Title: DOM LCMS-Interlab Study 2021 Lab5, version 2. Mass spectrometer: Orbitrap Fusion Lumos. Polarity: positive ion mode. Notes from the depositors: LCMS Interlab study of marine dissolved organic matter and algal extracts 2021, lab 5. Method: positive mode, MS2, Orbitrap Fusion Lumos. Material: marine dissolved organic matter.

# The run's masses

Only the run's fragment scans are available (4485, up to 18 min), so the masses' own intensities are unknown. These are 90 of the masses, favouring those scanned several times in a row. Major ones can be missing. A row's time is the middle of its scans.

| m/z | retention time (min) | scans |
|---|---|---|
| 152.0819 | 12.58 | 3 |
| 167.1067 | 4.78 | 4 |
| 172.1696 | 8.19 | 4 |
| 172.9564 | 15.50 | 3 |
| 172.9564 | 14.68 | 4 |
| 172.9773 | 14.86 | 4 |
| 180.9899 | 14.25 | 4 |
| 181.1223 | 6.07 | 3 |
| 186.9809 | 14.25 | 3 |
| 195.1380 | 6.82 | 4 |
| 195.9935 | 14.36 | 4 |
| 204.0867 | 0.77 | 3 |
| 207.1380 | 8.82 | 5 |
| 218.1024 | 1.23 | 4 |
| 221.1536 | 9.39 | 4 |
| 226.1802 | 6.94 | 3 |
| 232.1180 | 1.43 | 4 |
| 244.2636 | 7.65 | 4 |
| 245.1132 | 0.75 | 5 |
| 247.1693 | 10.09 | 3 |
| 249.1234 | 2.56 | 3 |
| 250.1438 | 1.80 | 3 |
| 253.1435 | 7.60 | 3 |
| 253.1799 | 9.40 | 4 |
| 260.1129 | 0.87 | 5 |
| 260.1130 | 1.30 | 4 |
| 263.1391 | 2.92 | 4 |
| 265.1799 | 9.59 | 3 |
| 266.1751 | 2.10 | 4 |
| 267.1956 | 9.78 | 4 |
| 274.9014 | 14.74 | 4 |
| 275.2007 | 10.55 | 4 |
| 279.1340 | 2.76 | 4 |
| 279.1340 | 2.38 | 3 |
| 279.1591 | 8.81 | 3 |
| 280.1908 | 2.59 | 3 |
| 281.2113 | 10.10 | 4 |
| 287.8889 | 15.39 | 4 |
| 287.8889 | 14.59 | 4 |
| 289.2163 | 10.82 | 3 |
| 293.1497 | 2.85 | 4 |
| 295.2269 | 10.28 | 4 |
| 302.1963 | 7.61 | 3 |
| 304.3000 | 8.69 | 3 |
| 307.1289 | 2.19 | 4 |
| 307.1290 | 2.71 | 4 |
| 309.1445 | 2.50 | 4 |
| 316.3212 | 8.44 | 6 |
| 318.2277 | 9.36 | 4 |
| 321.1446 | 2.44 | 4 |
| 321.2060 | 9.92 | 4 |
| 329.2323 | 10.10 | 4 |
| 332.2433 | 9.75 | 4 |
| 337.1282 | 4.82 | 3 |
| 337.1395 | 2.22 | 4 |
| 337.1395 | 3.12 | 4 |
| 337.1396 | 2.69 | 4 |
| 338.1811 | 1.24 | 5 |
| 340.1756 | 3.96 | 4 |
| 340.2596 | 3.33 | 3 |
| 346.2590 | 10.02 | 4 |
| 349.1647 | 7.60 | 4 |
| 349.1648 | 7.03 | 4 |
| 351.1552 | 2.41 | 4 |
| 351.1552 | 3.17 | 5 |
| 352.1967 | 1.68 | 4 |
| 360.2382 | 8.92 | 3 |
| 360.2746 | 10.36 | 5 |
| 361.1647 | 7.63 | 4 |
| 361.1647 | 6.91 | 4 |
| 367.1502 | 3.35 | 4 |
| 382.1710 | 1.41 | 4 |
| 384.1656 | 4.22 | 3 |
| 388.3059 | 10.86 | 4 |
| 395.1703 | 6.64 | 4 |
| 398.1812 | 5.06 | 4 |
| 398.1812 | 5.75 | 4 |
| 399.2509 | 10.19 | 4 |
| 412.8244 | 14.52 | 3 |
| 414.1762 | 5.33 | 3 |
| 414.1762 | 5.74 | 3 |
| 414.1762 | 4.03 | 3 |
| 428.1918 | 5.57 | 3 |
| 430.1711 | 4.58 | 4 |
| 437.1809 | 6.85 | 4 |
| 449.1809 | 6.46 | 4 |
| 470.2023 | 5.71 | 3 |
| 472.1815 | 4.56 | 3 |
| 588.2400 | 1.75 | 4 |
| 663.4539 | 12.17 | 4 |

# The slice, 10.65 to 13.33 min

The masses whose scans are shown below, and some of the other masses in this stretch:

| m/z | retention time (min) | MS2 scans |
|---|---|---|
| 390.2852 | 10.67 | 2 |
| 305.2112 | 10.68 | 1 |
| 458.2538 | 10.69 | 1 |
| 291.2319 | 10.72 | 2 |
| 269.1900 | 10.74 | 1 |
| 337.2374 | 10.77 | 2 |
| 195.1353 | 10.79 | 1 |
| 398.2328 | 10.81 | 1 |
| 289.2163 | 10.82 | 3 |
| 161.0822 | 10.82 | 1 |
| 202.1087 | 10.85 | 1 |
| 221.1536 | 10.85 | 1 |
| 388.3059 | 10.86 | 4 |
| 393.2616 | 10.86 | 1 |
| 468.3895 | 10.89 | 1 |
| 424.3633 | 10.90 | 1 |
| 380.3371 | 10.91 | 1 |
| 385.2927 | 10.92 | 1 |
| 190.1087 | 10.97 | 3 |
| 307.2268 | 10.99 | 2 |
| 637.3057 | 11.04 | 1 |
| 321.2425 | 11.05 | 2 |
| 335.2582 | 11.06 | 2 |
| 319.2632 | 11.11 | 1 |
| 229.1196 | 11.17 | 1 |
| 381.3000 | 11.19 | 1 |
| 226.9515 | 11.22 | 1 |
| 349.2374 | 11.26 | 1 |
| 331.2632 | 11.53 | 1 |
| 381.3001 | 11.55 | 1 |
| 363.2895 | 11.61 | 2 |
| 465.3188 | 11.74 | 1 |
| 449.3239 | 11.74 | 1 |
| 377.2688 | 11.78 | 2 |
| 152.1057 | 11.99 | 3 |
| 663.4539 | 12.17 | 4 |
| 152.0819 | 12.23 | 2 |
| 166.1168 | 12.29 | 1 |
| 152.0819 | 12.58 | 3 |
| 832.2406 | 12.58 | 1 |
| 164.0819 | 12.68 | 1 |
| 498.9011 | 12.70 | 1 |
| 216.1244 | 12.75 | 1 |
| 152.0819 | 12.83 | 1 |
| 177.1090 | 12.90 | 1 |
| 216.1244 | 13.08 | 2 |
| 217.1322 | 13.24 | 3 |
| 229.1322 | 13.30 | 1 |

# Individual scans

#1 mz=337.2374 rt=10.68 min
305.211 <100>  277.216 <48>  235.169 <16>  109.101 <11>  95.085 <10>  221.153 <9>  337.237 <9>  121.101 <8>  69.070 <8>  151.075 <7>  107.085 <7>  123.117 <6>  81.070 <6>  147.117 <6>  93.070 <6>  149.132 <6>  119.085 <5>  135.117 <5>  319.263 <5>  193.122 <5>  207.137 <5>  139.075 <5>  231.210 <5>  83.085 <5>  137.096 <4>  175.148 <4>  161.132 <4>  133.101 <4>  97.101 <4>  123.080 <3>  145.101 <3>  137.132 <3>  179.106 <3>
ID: The ion is C20H33O4+. Estimated probability 1.00.
Fragment ions:
69.070 = C5H9+
81.070 = C6H9+
83.085 = C6H11+
93.070 = C7H9+
95.085 = C7H11+
107.085 = C8H11+
109.101 = C8H13+
119.085 = C9H11+
121.101 = C9H13+
123.117 = C9H15+
135.117 = C10H15+
137.096 = C9H13O+
139.075 = C8H11O2+
147.117 = C11H15+
149.132 = C11H17+
151.075 = C9H11O2+
161.132 = C12H17+
175.148 = C13H19+
193.122 = C12H17O2+
207.137 = C13H19O2+
221.153 = C14H21O2+
231.210 = C17H27+
235.169 = C15H23O2+
277.216 = C18H29O2+ (C2H4O2 lost)
305.211 = C19H29O3+ (CH4O lost)
337.237 = C20H33O4+ precursor

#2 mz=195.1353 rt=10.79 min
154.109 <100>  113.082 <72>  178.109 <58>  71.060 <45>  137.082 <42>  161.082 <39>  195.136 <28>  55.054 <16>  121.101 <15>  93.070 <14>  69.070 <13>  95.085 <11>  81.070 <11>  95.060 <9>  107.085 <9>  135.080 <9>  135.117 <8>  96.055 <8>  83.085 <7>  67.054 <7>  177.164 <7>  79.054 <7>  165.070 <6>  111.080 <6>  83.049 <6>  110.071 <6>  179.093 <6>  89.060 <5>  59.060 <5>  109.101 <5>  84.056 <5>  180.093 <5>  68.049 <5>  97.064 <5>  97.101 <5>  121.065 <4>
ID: The ion is C8H15N6+. Estimated probability 0.99.
Fragment ions:
55.054 = C4H7+
59.060 = C2H7N2+
68.049 = C4H6N+
71.060 = C3H7N2+
84.056 = C3H6N3+
95.060 = C5H7N2+
96.055 = C4H6N3+ (C4H9N3 lost)
110.071 = C5H8N3+ (C3H7N3 lost)
113.082 = C4H9N4+ (C4H6N2 lost)
137.082 = C6H9N4+ (C2H6N2 lost)
154.109 = C6H12N5+ (C2H3N lost)
178.109 = C8H12N5+ (NH3 lost)
195.136 = C8H15N6+ precursor

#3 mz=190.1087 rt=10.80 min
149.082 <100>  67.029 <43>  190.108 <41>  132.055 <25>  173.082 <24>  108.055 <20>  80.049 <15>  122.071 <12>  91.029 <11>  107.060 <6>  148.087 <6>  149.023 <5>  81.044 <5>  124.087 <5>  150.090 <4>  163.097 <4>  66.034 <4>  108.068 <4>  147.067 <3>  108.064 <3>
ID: The ion is C9H12N5+. Estimated probability 0.99.
Fragment ions:
67.029 = C3H3N2+
80.049 = C5H6N+
81.044 = C4H5N2+
91.029 = C5H3N2+ (C4H9N3 lost)
107.060 = C6H7N2+ (C3H5N3 lost)
108.055 = C5H6N3+ (C4H6N2 lost)
122.071 = C6H8N3+ (C3H4N2 lost)
124.087 = C6H10N3+ (C3H2N2 lost)
132.055 = C7H6N3+ (C2H6N2 lost)
148.087 = C8H10N3+ (CH2N2 lost)
149.082 = C7H9N4+ (C2H3N lost)
163.097 = C8H11N4+ (HCN lost)
173.082 = C9H9N4+ (NH3 lost)
190.108 = C9H12N5+ precursor

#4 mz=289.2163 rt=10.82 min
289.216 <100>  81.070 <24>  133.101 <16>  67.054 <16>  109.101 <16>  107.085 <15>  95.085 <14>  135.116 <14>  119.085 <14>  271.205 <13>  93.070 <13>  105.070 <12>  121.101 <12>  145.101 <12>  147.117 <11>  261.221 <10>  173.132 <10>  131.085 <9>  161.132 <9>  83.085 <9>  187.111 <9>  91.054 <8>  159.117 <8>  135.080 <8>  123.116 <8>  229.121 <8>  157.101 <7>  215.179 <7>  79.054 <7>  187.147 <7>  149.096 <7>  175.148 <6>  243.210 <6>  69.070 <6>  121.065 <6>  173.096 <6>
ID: The ion is C19H29O2+. Estimated probability 1.00.
Fragment ions:
67.054 = C5H7+
69.070 = C5H9+
79.054 = C6H7+
81.070 = C6H9+
83.085 = C6H11+
91.054 = C7H7+
93.070 = C7H9+
95.085 = C7H11+
105.070 = C8H9+
107.085 = C8H11+
109.101 = C8H13+
119.085 = C9H11+
121.065 = C8H9O+
121.101 = C9H13+
123.116 = C9H15+
131.085 = C10H11+
133.101 = C10H13+
135.080 = C9H11O+
135.116 = C10H15+
145.101 = C11H13+
147.117 = C11H15+
149.096 = C10H13O+
157.101 = C12H13+
159.117 = C12H15+
161.132 = C12H17+
173.096 = C12H13O+
173.132 = C13H17+
175.148 = C13H19+
187.111 = C13H15O+
187.147 = C14H19+
215.179 = C16H23+ (C3H6O2 lost)
243.210 = C18H27+ (CH2O2 lost)
261.221 = C18H29O+ (CO lost)
271.205 = C19H27O+ (H2O lost)
289.216 = C19H29O2+ precursor

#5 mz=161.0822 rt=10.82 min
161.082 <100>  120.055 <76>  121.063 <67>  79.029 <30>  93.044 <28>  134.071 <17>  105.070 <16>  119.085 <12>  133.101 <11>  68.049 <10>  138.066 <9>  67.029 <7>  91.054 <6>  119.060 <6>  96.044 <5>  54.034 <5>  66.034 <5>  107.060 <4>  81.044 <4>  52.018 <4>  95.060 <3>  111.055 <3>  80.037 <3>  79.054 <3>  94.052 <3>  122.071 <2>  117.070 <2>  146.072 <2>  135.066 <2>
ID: The ion is C8H9N4+. Estimated probability 1.00.
Fragment ions:
52.018 = C3H2N+
54.034 = C3H4N+
66.034 = C4H4N+ (C4H5N3 lost)
67.029 = C3H3N2+ (C5H6N2 lost)
68.049 = C4H6N+ (C4H3N3 lost)
79.029 = C4H3N2+ (C4H6N2 lost)
81.044 = C4H5N2+ (C4H4N2 lost)
93.044 = C5H5N2+ (C3H4N2 lost)
95.060 = C5H7N2+ (C3H2N2 lost)
107.060 = C6H7N2+ (C2H2N2 lost)
119.060 = C7H7N2+ (CH2N2 lost)
120.055 = C6H6N3+ (C2H3N lost)
121.063 = C6H7N3+•
134.071 = C7H8N3+ (HCN lost)
161.082 = C8H9N4+ precursor

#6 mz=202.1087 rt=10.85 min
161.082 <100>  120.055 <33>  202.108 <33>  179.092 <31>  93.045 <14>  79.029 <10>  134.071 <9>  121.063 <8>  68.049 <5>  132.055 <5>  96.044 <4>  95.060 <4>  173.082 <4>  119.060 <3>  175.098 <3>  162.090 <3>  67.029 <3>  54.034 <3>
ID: The ion is C10H12N5+. Estimated probability 0.99.
Fragment ions:
68.049 = C4H6N+
79.029 = C4H3N2+
93.045 = C5H5N2+
95.060 = C5H7N2+
120.055 = C6H6N3+ (C4H6N2 lost)
132.055 = C7H6N3+ (C3H6N2 lost)
134.071 = C7H8N3+ (C3H4N2 lost)
161.082 = C8H9N4+ (C2H3N lost)
202.108 = C10H12N5+ precursor

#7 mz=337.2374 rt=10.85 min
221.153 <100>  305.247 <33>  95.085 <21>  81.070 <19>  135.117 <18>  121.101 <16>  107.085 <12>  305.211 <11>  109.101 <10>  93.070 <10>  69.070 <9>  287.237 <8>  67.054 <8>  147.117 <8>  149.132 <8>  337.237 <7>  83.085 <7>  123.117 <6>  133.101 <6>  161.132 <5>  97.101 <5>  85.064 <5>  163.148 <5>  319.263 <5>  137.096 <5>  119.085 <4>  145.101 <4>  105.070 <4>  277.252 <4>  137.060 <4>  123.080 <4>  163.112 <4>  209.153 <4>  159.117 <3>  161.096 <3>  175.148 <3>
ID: Likely formula C20H32O4 ([M+H]+, ion C20H33O4+). Estimated probability 0.90.
Fragment ions:
67.054 = C5H7+
69.070 = C5H9+
81.070 = C6H9+
83.085 = C6H11+
85.064 = C5H9O+
93.070 = C7H9+
95.085 = C7H11+
97.101 = C7H13+
107.085 = C8H11+
109.101 = C8H13+
119.085 = C9H11+
121.101 = C9H13+
123.117 = C9H15+
133.101 = C10H13+
135.117 = C10H15+
137.096 = C9H13O+
145.101 = C11H13+
147.117 = C11H15+
149.132 = C11H17+
161.132 = C12H17+
163.148 = C12H19+
221.153 = C14H21O2+
305.211 = C19H29O3+ (CH4O lost)
337.237 = C20H33O4+ precursor

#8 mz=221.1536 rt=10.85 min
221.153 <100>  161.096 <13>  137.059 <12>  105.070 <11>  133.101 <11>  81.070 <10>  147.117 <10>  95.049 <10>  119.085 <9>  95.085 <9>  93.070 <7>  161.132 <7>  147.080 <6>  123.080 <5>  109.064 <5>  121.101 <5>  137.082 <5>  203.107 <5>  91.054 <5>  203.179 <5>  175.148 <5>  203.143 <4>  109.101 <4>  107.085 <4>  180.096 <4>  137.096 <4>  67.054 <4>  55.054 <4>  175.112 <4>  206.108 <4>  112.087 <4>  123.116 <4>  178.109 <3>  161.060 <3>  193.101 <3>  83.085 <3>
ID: The ion is C14H21O2+. Estimated probability 1.00.
Fragment ions:
55.054 = C4H7+
67.054 = C5H7+
81.070 = C6H9+
83.085 = C6H11+
91.054 = C7H7+
93.070 = C7H9+
95.049 = C6H7O+
95.085 = C7H11+
105.070 = C8H9+
107.085 = C8H11+
109.064 = C7H9O+
109.101 = C8H13+
119.085 = C9H11+
121.101 = C9H13+
123.080 = C8H11O+ (C6H10O lost)
123.116 = C9H15+ (C5H6O2 lost)
133.101 = C10H13+ (C4H8O2 lost)
137.059 = C8H9O2+ (C6H12 lost)
137.096 = C9H13O+ (C5H8O lost)
147.080 = C10H11O+ (C4H10O lost)
147.117 = C11H15+ (C3H6O2 lost)
161.096 = C11H13O+ (C3H8O lost)
161.132 = C12H17+ (C2H4O2 lost)
175.112 = C12H15O+ (C2H6O lost)
175.148 = C13H19+ (CH2O2 lost)
203.143 = C14H19O+ (H2O lost)
221.153 = C14H21O2+ precursor

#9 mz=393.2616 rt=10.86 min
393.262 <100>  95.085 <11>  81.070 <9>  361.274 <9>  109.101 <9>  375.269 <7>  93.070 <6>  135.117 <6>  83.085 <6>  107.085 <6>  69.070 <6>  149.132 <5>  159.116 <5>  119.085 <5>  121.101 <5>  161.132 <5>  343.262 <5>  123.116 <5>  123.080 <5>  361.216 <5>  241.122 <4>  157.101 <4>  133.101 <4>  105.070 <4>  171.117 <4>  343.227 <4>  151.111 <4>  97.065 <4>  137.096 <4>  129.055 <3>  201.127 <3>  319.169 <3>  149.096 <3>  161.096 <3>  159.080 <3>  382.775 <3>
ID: Likely formula C21H38O5 ([M+Na]+, ion C21H38NaO5+). Another ion of the same compound would help confirm this. Estimated probability 0.71.
Fragment ions:
69.070 = C5H9+
81.070 = C6H9+
83.085 = C6H11+
93.070 = C7H9+
95.085 = C7H11+
97.065 = C6H9O+
105.070 = C8H9+
107.085 = C8H11+
109.101 = C8H13+
119.085 = C9H11+
121.101 = C9H13+
123.080 = C8H11O+
123.116 = C9H15+
129.055 = C6H9O3+
133.101 = C10H13+
135.117 = C10H15+
137.096 = C9H13O+
149.096 = C10H13O+
149.132 = C11H17+
151.111 = C10H15O+
157.101 = C12H13+
159.080 = C11H11O+
159.116 = C12H15+
161.096 = C11H13O+
161.132 = C12H17+
171.117 = C13H15+
201.127 = C14H17O+
393.262 = C21H38NaO5+ precursor

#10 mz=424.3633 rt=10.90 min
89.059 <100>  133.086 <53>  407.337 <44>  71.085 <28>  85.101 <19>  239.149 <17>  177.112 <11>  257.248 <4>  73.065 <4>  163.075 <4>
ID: Likely Laureth-5, CCCCCCCCCCCCOCCOCCOCCOCCOCCO or a close isomer (C22H46O6, [M+NH4]+). Estimated probability 0.80.
Fragment ions:
71.085 = C5H11+
85.101 = C6H13+
239.149 = C10H23O6+
407.337 = C22H47O6+ (NH3 lost)

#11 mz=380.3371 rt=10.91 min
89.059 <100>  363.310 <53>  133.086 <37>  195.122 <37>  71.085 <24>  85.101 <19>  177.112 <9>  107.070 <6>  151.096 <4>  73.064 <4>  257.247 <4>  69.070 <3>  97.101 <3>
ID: Likely 3,6,9,12-Tetraoxatetracosan-1-ol, CCCCCCCCCCCCOCCOCCOCCOCCO or a close isomer (C20H42O5, [M+NH4]+). Estimated probability 0.81.
Fragment ions:
71.085 = C5H11+
73.064 = C4H9O+
85.101 = C6H13+
107.070 = C4H11O3+
151.096 = C6H15O4+
195.122 = C8H19O5+
363.310 = C20H43O5+ (NH3 lost)

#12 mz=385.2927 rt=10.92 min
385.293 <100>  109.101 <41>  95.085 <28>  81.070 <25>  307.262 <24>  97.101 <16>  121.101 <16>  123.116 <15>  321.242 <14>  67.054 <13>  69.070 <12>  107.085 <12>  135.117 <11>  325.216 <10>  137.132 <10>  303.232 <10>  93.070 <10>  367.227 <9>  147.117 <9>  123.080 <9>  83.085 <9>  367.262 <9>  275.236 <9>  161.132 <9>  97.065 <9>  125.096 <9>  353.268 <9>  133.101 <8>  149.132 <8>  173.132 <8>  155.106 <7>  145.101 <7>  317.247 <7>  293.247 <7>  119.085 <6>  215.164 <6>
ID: Comes out with scan 11, and the two masses fit one molecule, C20H42O5, as [M+NH4]+ there and [M+Na]+ here. Likely 3,6,9,12-Tetraoxatetracosan-1-ol, CCCCCCCCCCCCOCCOCCOCCOCCO or a close isomer (C20H42O5, [M+Na]+). Another ion of the same compound would help confirm this. Estimated probability 0.77.
Fragment ions:
67.054 = C5H7+
69.070 = C5H9+
81.070 = C6H9+
83.085 = C6H11+
93.070 = C7H9+
95.085 = C7H11+
97.065 = C6H9O+
97.101 = C7H13+
107.085 = C8H11+
109.101 = C8H13+
119.085 = C9H11+
121.101 = C9H13+
123.080 = C8H11O+
123.116 = C9H15+
125.096 = C8H13O+
133.101 = C10H13+
135.117 = C10H15+
137.132 = C10H17+
145.101 = C11H13+
147.117 = C11H15+
149.132 = C11H17+
155.106 = C9H15O2+
161.132 = C12H17+
173.132 = C13H17+
215.164 = C12H23O3+
275.236 = C19H31O+
293.247 = C19H33O2+
307.262 = C20H35O2+
385.293 = C20H42NaO5+ precursor

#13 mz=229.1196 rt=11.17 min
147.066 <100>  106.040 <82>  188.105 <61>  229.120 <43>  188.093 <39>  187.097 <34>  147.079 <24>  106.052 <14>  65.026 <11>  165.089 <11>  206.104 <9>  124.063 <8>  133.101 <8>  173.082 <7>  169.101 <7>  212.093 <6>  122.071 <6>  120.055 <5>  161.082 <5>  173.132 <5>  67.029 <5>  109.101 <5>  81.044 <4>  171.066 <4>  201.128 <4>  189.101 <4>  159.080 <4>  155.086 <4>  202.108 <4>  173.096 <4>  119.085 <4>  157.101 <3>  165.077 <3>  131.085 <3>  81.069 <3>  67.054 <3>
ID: Tentative composition C11H13N6+. Estimated probability 0.57.
Fragment ions:
65.026 = C4H3N+•
67.029 = C3H3N2+
81.044 = C4H5N2+
106.040 = C5H4N3+
106.052 = C6H6N2+•
120.055 = C6H6N3+
122.071 = C6H8N3+
147.066 = C7H7N4+ (C4H6N2 lost)
147.079 = C8H9N3+•
161.082 = C8H9N4+ (C3H4N2 lost)
171.066 = C9H7N4+ (C2H6N2 lost)
173.082 = C9H9N4+ (C2H4N2 lost)
187.097 = C10H11N4+ (CH2N2 lost)
188.093 = C9H10N5+ (C2H3N lost)
188.105 = C10H12N4+•
212.093 = C11H10N5+ (NH3 lost)
229.120 = C11H13N6+ precursor

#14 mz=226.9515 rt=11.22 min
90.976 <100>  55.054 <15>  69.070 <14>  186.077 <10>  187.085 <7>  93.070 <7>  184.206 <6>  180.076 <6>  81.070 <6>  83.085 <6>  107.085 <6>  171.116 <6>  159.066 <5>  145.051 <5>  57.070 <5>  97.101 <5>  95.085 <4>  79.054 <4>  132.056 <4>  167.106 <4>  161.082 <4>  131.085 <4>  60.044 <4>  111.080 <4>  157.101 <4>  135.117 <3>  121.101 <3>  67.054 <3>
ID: Reads as salt cluster ion. A better scan would help confirm this. Estimated probability 0.78.

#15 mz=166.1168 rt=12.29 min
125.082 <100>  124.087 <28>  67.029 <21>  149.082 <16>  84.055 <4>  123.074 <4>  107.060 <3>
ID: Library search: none. No formula scored well.

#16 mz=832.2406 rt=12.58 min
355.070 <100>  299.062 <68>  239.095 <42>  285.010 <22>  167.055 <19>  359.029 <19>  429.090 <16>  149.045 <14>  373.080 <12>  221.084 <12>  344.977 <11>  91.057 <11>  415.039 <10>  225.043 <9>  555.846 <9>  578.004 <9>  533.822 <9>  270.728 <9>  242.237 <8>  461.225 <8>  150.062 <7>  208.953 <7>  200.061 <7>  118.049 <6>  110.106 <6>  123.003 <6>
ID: Reads as siloxane background ion. Estimated probability 0.95.

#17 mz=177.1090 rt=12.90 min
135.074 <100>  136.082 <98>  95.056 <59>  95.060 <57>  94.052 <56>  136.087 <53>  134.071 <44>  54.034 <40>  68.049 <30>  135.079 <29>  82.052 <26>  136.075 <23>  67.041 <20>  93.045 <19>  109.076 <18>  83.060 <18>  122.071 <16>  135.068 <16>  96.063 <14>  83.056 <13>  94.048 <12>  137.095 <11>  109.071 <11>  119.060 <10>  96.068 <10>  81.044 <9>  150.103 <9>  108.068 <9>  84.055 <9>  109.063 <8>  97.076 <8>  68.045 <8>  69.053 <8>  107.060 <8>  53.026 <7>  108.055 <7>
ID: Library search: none. No formula scored well. Fragments with one fitting formula: 109.076 C6H9N2+, 97.076 C5H9N2+, 95.060 C5H7N2+, 84.055 C3H6N3+, 83.060 C4H7N2+, 81.044 C4H5N2+, 68.049 C4H6N+, 54.034 C3H4N+.

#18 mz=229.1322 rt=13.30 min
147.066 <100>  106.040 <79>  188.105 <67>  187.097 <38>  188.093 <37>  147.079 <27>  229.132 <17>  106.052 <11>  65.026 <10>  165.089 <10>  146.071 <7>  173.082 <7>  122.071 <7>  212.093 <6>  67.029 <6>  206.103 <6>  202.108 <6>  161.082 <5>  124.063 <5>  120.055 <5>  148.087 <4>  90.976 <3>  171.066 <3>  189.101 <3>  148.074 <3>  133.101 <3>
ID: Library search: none. No formula scored well. Fragments with one fitting formula: 173.082 C9H9N4+, 161.082 C8H9N4+, 67.029 C3H3N2+.

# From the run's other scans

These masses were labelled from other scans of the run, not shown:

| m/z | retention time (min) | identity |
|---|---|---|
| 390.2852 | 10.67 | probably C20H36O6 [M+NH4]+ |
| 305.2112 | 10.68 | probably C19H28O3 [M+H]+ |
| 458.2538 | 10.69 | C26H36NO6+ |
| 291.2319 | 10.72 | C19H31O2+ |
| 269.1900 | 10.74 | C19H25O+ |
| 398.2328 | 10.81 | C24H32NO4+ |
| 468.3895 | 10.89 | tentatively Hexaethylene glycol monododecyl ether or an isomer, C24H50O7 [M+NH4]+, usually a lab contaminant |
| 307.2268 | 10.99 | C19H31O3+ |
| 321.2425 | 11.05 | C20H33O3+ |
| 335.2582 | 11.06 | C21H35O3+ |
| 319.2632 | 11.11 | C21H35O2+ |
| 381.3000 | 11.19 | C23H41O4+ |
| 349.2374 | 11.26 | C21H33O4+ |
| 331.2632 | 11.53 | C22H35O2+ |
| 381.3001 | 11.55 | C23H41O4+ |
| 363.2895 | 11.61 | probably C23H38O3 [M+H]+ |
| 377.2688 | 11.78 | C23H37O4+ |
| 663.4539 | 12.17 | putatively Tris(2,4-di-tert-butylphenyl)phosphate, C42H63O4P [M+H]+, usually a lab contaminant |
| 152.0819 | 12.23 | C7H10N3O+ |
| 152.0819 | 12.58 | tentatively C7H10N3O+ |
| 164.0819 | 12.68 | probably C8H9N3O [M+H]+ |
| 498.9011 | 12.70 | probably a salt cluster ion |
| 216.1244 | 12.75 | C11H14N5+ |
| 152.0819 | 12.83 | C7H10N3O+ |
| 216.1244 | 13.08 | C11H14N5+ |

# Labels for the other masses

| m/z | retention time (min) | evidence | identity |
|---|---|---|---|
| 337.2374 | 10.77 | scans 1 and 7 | probably C20H32O4 [M+H]+, in a PEG-type series, so probably a contaminant |
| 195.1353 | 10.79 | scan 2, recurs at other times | C8H15N6+ (perhaps background, or a peak's tail) |
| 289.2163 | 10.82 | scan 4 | C19H29O2+ |
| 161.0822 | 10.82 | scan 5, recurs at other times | C8H9N4+ (perhaps background, or a peak's tail) |
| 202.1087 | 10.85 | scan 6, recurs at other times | C10H12N5+ (perhaps background, or a peak's tail) |
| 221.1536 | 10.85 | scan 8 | C14H21O2+ |
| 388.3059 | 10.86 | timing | probably [M+NH4]+ of the molecule that gives 393.2616 (C21H38O5) |
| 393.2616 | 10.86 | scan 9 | probably C21H38O5 [M+Na]+ |
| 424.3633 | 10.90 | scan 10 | likely Laureth-5 or an isomer, C22H46O6 [M+NH4]+, usually a lab contaminant |
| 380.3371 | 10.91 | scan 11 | likely 3,6,9,12-Tetraoxatetracosan-1-ol or an isomer, C20H42O5 [M+NH4]+, usually a lab contaminant |
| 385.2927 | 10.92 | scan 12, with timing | probably [M+Na]+ of the molecule that gives 380.3371 (likely 3,6,9,12-Tetraoxatetracosan-1-ol or an isomer), usually a lab contaminant |
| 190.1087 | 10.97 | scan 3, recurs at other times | C9H12N5+ (perhaps background, or a peak's tail) |
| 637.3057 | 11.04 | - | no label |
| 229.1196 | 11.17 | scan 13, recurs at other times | tentatively C11H13N6+ (perhaps background, or a peak's tail) |
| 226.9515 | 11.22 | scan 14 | probably a salt cluster ion |
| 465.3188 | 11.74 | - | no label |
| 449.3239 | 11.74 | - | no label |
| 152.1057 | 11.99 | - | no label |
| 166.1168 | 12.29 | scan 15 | no label |
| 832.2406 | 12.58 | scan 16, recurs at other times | probably a siloxane background ion (perhaps background, or a peak's tail) |
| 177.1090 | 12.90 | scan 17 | no label |
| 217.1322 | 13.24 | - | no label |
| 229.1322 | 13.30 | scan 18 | no label |

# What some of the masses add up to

- At 10.86 min, 2 masses probably come from one molecule, C21H38O5: 393.2616 [M+Na]+ and 388.3059 [M+NH4]+.
- At 10.91 min, 2 masses probably come from one molecule, likely 3,6,9,12-Tetraoxatetracosan-1-ol or an isomer (C20H42O5), usually a lab contaminant: 380.3371 [M+NH4]+ and 385.2927 [M+Na]+.